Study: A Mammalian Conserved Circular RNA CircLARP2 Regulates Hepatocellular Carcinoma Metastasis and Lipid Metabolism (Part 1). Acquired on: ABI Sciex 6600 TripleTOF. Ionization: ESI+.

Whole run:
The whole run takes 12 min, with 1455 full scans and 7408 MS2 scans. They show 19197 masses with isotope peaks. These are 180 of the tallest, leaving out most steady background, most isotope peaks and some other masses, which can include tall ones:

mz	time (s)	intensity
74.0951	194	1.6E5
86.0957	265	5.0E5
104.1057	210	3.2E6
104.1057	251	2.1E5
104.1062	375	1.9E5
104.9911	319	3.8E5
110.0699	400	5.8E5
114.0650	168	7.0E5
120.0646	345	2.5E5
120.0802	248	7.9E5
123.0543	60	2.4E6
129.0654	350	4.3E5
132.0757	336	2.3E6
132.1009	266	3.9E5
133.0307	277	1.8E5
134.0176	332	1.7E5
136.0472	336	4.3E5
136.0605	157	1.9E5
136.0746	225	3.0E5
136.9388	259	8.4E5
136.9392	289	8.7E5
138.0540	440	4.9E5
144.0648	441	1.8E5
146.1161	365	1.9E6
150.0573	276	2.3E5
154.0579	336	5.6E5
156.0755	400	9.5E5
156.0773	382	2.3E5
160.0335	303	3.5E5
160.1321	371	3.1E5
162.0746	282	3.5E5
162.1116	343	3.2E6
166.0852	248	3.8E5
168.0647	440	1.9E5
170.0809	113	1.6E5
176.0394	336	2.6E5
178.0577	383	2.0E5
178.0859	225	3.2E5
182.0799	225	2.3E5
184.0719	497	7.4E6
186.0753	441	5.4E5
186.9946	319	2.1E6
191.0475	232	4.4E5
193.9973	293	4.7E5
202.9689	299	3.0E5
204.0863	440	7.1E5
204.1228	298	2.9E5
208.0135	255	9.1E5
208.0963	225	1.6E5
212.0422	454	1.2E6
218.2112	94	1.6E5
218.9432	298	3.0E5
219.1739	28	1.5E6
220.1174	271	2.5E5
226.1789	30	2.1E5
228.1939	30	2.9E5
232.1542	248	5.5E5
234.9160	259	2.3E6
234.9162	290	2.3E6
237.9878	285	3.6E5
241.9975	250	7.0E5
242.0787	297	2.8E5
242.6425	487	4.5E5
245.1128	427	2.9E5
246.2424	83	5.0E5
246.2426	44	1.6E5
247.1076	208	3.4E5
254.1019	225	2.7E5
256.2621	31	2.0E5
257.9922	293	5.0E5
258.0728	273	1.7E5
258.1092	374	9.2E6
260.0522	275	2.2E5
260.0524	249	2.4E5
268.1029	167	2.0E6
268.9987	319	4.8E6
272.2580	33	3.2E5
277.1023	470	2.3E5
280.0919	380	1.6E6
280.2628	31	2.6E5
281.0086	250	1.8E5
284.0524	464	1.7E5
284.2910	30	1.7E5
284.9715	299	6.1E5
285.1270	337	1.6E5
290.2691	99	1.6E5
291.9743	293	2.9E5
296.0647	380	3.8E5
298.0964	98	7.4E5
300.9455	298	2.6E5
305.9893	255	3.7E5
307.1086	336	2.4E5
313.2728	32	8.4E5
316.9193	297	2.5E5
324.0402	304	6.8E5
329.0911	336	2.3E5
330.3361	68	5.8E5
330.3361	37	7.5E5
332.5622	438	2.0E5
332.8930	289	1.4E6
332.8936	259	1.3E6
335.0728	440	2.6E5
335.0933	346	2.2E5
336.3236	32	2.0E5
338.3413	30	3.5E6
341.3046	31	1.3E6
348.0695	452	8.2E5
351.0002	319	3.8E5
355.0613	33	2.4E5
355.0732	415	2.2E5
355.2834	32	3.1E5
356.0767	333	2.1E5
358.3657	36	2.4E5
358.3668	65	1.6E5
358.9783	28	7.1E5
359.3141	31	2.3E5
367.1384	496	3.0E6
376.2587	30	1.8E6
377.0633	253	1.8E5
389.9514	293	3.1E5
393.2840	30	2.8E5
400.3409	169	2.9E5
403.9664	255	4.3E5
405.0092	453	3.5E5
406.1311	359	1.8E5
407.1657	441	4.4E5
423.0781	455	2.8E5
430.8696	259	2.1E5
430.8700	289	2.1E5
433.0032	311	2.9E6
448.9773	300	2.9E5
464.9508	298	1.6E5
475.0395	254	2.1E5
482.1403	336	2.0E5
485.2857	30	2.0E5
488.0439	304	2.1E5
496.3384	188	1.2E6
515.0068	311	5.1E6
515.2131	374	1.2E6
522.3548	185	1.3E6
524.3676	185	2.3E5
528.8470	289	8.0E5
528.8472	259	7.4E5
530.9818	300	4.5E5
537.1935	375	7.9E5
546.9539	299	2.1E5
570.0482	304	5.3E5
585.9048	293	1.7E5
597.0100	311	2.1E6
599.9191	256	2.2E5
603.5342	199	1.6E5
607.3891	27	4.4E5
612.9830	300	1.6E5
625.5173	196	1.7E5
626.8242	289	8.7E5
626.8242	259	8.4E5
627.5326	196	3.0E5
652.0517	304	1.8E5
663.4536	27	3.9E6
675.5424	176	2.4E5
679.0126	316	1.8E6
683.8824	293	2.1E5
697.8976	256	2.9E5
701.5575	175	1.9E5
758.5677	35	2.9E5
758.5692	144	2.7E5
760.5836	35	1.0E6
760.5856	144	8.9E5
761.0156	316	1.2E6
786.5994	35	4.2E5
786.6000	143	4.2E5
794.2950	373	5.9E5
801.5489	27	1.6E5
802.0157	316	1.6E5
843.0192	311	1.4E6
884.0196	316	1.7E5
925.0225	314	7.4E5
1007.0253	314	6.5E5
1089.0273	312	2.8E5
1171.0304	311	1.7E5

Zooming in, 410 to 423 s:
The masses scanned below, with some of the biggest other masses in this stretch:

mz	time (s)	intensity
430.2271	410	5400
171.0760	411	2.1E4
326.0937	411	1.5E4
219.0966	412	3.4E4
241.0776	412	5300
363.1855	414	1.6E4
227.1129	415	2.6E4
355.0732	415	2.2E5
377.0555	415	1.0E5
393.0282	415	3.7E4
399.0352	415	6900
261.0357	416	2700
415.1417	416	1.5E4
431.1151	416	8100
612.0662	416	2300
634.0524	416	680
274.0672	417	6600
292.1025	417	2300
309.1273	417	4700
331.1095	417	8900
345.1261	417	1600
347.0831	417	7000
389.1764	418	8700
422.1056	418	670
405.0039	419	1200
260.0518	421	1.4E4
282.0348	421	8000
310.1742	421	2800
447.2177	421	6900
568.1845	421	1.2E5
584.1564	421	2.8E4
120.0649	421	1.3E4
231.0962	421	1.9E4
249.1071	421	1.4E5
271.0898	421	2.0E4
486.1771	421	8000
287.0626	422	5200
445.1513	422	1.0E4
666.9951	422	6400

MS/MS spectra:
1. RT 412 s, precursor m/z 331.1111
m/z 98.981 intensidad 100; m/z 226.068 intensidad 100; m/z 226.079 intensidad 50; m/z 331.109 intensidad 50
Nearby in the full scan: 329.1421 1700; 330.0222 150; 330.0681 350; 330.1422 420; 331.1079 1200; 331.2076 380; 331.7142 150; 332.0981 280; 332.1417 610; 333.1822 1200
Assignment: Best ion formula, uncertain: C11H20N2NaO8+. This ion alone may not settle the call.

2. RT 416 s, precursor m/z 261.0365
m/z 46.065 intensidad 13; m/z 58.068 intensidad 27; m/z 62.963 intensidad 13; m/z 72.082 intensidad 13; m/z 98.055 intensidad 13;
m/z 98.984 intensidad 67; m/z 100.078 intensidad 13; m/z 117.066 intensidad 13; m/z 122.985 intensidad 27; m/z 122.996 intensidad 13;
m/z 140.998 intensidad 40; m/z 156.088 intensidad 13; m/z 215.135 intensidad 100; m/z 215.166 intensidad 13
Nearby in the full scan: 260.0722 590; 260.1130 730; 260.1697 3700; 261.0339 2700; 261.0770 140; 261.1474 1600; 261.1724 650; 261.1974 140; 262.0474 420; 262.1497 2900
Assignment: Best ion formula, uncertain: C6H14O9P+. This scan alone may not settle the call. Much of the strong signal is not assigned to this ion. The spectrum may be mixed.

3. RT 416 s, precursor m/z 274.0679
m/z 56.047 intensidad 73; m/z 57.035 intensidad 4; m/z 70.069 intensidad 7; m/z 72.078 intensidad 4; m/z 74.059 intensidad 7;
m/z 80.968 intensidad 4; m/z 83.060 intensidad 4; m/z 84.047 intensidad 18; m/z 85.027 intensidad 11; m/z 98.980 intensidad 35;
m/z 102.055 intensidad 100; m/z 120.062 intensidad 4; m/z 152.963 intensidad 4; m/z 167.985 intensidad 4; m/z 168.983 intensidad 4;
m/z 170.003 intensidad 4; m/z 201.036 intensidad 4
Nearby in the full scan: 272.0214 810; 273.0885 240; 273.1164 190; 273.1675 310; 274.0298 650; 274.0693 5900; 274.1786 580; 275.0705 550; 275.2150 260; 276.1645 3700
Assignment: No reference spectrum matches. No confident formula. Low-mass fragments fit 102.055 C4H8NO2+, 74.059 C3H8NO+.

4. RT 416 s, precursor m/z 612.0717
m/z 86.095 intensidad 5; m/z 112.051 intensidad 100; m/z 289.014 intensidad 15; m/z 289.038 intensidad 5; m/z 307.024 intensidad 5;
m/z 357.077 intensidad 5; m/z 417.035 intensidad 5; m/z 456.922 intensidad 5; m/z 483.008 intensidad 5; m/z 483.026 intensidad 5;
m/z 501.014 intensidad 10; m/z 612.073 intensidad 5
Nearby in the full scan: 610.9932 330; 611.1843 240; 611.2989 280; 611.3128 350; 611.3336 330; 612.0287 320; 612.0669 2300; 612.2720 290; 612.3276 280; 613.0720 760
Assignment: Best ion formula, uncertain: C18H24N5O15P2+. This scan alone may not settle the call.
Ranked candidates for C18H23N5O15P2 [M+H]+:
- Nc1ccn(C2OC3COP(=O)(O)OC4C(COP(=O)(O)OC3C2O)OC(n2ccc(=O)[nH]c2=O)C4O)c(=O)n1 (0.14)
- none of these (0.86)

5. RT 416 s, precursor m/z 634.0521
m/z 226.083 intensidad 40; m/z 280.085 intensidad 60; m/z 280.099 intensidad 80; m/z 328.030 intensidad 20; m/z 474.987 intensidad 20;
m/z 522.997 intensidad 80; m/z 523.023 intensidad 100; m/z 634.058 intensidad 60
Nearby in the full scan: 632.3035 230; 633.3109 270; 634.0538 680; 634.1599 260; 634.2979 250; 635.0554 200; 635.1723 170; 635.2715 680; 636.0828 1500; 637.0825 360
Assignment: Best ion formula, uncertain: C18H23N5NaO15P2+. This ion alone may not settle the call. The spectrum may be mixed.

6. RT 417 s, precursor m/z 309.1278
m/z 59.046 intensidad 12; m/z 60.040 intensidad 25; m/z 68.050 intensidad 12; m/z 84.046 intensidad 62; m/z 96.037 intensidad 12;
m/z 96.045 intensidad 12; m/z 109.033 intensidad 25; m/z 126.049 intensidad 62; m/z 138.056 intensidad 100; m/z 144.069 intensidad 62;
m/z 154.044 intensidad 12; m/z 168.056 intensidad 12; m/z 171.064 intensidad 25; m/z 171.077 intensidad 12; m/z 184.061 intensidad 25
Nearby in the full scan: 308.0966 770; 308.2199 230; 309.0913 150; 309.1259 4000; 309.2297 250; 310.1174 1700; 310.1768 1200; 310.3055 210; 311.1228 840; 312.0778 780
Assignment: Elutes with scan 1, and together they fit one molecule, C11H20N2O8, as [M+Na]+ there and [M+H]+ here. The ion is then C11H21N2O8+.

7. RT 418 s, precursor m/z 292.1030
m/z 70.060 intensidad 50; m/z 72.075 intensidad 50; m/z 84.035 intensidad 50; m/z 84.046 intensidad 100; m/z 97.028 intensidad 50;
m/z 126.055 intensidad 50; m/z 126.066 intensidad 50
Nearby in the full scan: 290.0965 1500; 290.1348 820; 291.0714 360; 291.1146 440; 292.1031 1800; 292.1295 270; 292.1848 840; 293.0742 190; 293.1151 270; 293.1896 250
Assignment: Best ion formula, uncertain: C11H18NO8+. This ion alone may not settle the call.

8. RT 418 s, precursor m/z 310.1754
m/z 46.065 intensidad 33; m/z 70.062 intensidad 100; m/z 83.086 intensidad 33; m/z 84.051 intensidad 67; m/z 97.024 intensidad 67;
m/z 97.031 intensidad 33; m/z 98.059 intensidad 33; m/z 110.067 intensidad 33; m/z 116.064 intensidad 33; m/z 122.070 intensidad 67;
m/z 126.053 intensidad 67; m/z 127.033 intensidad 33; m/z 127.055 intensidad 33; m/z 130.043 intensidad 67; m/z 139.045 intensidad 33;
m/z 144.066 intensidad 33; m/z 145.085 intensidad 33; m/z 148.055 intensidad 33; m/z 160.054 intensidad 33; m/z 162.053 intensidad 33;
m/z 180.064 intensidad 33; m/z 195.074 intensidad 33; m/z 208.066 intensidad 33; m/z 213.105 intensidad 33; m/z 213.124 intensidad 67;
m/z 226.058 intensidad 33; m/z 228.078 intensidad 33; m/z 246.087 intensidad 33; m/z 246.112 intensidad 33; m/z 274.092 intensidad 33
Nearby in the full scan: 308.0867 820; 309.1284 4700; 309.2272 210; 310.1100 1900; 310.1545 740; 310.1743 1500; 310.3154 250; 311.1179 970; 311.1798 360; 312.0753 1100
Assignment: Best ion formula, uncertain: C15H24N3O4+. The call may need more than this one scan. The spectrum may be mixed.

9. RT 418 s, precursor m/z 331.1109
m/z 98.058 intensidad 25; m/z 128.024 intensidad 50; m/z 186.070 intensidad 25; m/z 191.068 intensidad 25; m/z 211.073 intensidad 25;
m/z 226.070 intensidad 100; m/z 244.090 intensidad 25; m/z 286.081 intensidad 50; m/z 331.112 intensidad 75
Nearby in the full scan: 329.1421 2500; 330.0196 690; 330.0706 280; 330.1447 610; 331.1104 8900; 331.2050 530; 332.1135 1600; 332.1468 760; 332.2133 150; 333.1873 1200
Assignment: C11H20N2NaO8+; most likely C11H20N2O8 as [M+Na]+. No structure assigned. This ion alone may not settle the call.

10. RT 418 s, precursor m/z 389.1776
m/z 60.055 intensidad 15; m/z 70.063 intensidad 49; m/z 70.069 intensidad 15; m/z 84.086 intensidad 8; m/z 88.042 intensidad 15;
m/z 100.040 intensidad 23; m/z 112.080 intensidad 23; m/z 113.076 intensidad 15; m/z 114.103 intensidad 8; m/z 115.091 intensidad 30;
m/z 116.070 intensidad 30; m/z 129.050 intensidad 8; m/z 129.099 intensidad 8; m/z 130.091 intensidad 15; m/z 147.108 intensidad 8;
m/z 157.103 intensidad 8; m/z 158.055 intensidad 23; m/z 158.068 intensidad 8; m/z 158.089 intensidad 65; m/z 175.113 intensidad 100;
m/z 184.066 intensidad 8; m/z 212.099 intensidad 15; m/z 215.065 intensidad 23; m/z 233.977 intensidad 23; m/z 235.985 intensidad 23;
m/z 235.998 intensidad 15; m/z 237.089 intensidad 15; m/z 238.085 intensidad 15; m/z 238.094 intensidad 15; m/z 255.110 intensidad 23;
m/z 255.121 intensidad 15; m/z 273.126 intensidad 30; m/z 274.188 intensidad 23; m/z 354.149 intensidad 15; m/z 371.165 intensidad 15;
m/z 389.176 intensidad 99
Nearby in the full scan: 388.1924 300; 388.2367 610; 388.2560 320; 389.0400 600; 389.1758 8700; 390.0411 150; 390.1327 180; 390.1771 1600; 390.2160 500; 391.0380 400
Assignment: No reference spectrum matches. No confident formula. Precursor loses H2O to 371.165. Low-mass fragments fit 116.070 C5H10NO2+, 100.040 C4H6NO2+.

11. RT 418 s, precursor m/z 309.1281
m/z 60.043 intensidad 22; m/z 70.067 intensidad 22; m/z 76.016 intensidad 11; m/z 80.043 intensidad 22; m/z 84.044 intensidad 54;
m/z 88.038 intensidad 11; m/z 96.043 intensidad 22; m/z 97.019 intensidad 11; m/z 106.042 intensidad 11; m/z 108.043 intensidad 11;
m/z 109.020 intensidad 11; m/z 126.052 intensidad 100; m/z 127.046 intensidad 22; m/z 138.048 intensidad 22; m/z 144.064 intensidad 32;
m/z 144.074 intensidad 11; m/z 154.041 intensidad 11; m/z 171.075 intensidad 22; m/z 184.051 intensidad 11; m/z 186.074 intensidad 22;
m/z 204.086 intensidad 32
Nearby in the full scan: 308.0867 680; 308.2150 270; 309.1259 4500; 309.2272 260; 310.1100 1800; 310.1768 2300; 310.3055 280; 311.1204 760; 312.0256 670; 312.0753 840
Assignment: Comes out with scan 9, and the two masses fit one molecule, C11H20N2O8, as [M+Na]+ there and [M+H]+ here. That would make the ion C11H21N2O8+.

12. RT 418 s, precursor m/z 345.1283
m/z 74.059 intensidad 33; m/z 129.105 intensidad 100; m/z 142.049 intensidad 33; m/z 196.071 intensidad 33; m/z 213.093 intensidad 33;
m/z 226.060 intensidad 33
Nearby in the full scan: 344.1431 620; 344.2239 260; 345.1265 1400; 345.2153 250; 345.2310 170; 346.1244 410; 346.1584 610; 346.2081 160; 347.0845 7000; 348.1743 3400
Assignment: Best ion formula, uncertain: C14H21N2O8+. Much of the strong signal is not assigned to this ion.

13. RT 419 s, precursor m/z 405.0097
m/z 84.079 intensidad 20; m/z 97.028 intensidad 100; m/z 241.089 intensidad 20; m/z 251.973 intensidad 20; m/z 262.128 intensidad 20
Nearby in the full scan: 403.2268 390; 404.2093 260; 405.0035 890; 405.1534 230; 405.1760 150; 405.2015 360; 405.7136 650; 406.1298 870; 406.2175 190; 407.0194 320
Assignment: Tentatively Uridine 5'-diphosphate, O=c1ccn(C2OC(COP(=O)(O)OP(=O)(O)O)C(O)C2O)c(=O)[nH]1 (C9H14N2O12P2, [M+H]+).
Ranked candidates for C9H14N2O12P2 [M+H]+:
- Uridine 5'-diphosphate, O=c1ccn(C2OC(COP(=O)(O)OP(=O)(O)O)C(O)C2O)c(=O)[nH]1 (0.63)
- O=c1ccn(C2OC(COP(=O)(O)O)C(OP(=O)(O)O)C2O)c(=O)[nH]1 (0.06)
- none of these (0.31)

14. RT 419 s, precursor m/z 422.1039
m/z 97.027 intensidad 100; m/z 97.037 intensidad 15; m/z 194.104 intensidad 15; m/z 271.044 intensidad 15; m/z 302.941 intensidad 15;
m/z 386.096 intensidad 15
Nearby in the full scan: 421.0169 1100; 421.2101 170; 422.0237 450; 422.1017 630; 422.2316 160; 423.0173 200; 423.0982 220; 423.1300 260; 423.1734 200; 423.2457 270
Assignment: Best ion formula, uncertain: C14H25KNO11+. This ion alone may not settle the call. The spectrum may be mixed.

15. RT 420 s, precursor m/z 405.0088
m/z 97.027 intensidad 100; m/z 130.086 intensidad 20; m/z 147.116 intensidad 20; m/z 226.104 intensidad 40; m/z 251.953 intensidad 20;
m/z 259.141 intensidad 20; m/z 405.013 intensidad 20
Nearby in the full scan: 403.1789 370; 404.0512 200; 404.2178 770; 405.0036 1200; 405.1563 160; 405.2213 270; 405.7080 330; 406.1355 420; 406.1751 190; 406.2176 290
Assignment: Tentatively Uridine 5'-diphosphate, O=c1ccn(C2OC(COP(=O)(O)OP(=O)(O)O)C(O)C2O)c(=O)[nH]1 (C9H14N2O12P2, [M+H]+).
Ranked candidates for C9H14N2O12P2 [M+H]+:
- Uridine 5'-diphosphate, O=c1ccn(C2OC(COP(=O)(O)OP(=O)(O)O)C(O)C2O)c(=O)[nH]1 (0.56)
- none of these (0.44)

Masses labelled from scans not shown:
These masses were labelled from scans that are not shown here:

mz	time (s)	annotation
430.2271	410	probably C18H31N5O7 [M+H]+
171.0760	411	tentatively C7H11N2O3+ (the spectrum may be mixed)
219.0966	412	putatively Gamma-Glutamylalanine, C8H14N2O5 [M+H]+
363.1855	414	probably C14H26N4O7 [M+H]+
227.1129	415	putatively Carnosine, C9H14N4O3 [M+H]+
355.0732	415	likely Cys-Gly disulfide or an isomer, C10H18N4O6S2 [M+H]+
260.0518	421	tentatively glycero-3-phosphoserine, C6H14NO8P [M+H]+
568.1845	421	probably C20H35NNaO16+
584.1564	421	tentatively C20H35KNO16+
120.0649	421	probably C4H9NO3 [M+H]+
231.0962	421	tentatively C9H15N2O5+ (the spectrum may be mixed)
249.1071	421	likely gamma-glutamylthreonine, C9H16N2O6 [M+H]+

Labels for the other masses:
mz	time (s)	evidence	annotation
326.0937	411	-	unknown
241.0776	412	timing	probably [M+Na]+ of the molecule that gives 219.0966 (putatively Gamma-Glutamylalanine)
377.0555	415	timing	probably [M+Na]+ of the molecule that gives 355.0732 (likely Cys-Gly disulfide or an isomer)
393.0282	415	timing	probably [M+K]+ of the molecule that gives 355.0732 (likely Cys-Gly disulfide or an isomer)
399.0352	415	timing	probably [M+2Na-H]+ of the molecule that gives 355.0732 (likely Cys-Gly disulfide or an isomer)
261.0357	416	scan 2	tentatively C6H14O9P+ (the spectrum may be mixed)
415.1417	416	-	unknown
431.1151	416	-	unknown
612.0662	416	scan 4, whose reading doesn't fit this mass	unknown
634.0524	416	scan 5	tentatively C18H23N5NaO15P2+ (the spectrum may be mixed)
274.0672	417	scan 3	unknown
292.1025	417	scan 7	tentatively C11H18NO8+
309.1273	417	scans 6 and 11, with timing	probably [M+H]+ of the molecule that gives 331.1095 (C11H20N2O8)
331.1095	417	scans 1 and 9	probably C11H20N2O8 [M+Na]+
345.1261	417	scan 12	tentatively C14H21N2O8+ (the spectrum may be mixed)
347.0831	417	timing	probably [M+K]+ of the molecule that gives 331.1095 (C11H20N2O8)
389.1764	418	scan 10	unknown
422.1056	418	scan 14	tentatively C14H25KNO11+ (the spectrum may be mixed)
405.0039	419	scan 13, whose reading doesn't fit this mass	unknown
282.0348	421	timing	probably [M+Na]+ of the molecule that gives 260.0518 (tentatively glycero-3-phosphoserine)
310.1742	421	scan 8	tentatively C15H24N3O4+ (the spectrum may be mixed)
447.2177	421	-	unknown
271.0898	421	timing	probably [M+Na]+ of the molecule that gives 249.1071 (likely gamma-glutamylthreonine)
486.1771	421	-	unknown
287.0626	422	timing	probably [M+K]+ of the molecule that gives 249.1071 (likely gamma-glutamylthreonine)
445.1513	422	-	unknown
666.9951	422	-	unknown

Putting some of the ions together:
- At 412 s, 2 masses probably come from one molecule, putatively Gamma-Glutamylalanine (C8H14N2O5): 219.0966 [M+H]+ and 241.0776 [M+Na]+.
- At 415 s, 4 masses probably come from one molecule, likely Cys-Gly disulfide or an isomer (C10H18N4O6S2): 355.0732 [M+H]+, 377.0555 [M+Na]+, 393.0282 [M+K]+ and 399.0352 [M+2Na-H]+.
- At 417 s, 3 masses probably come from one molecule, C11H20N2O8: 331.1095 [M+Na]+, 309.1273 [M+H]+ and 347.0831 [M+K]+.
- At 421 s, 2 masses probably come from one molecule, tentatively glycero-3-phosphoserine (C6H14NO8P): 260.0518 [M+H]+ and 282.0348 [M+Na]+.
- At 421 s, 3 masses probably come from one molecule, likely gamma-glutamylthreonine (C9H16N2O6): 249.1071 [M+H]+, 271.0898 [M+Na]+ and 287.0626 [M+K]+.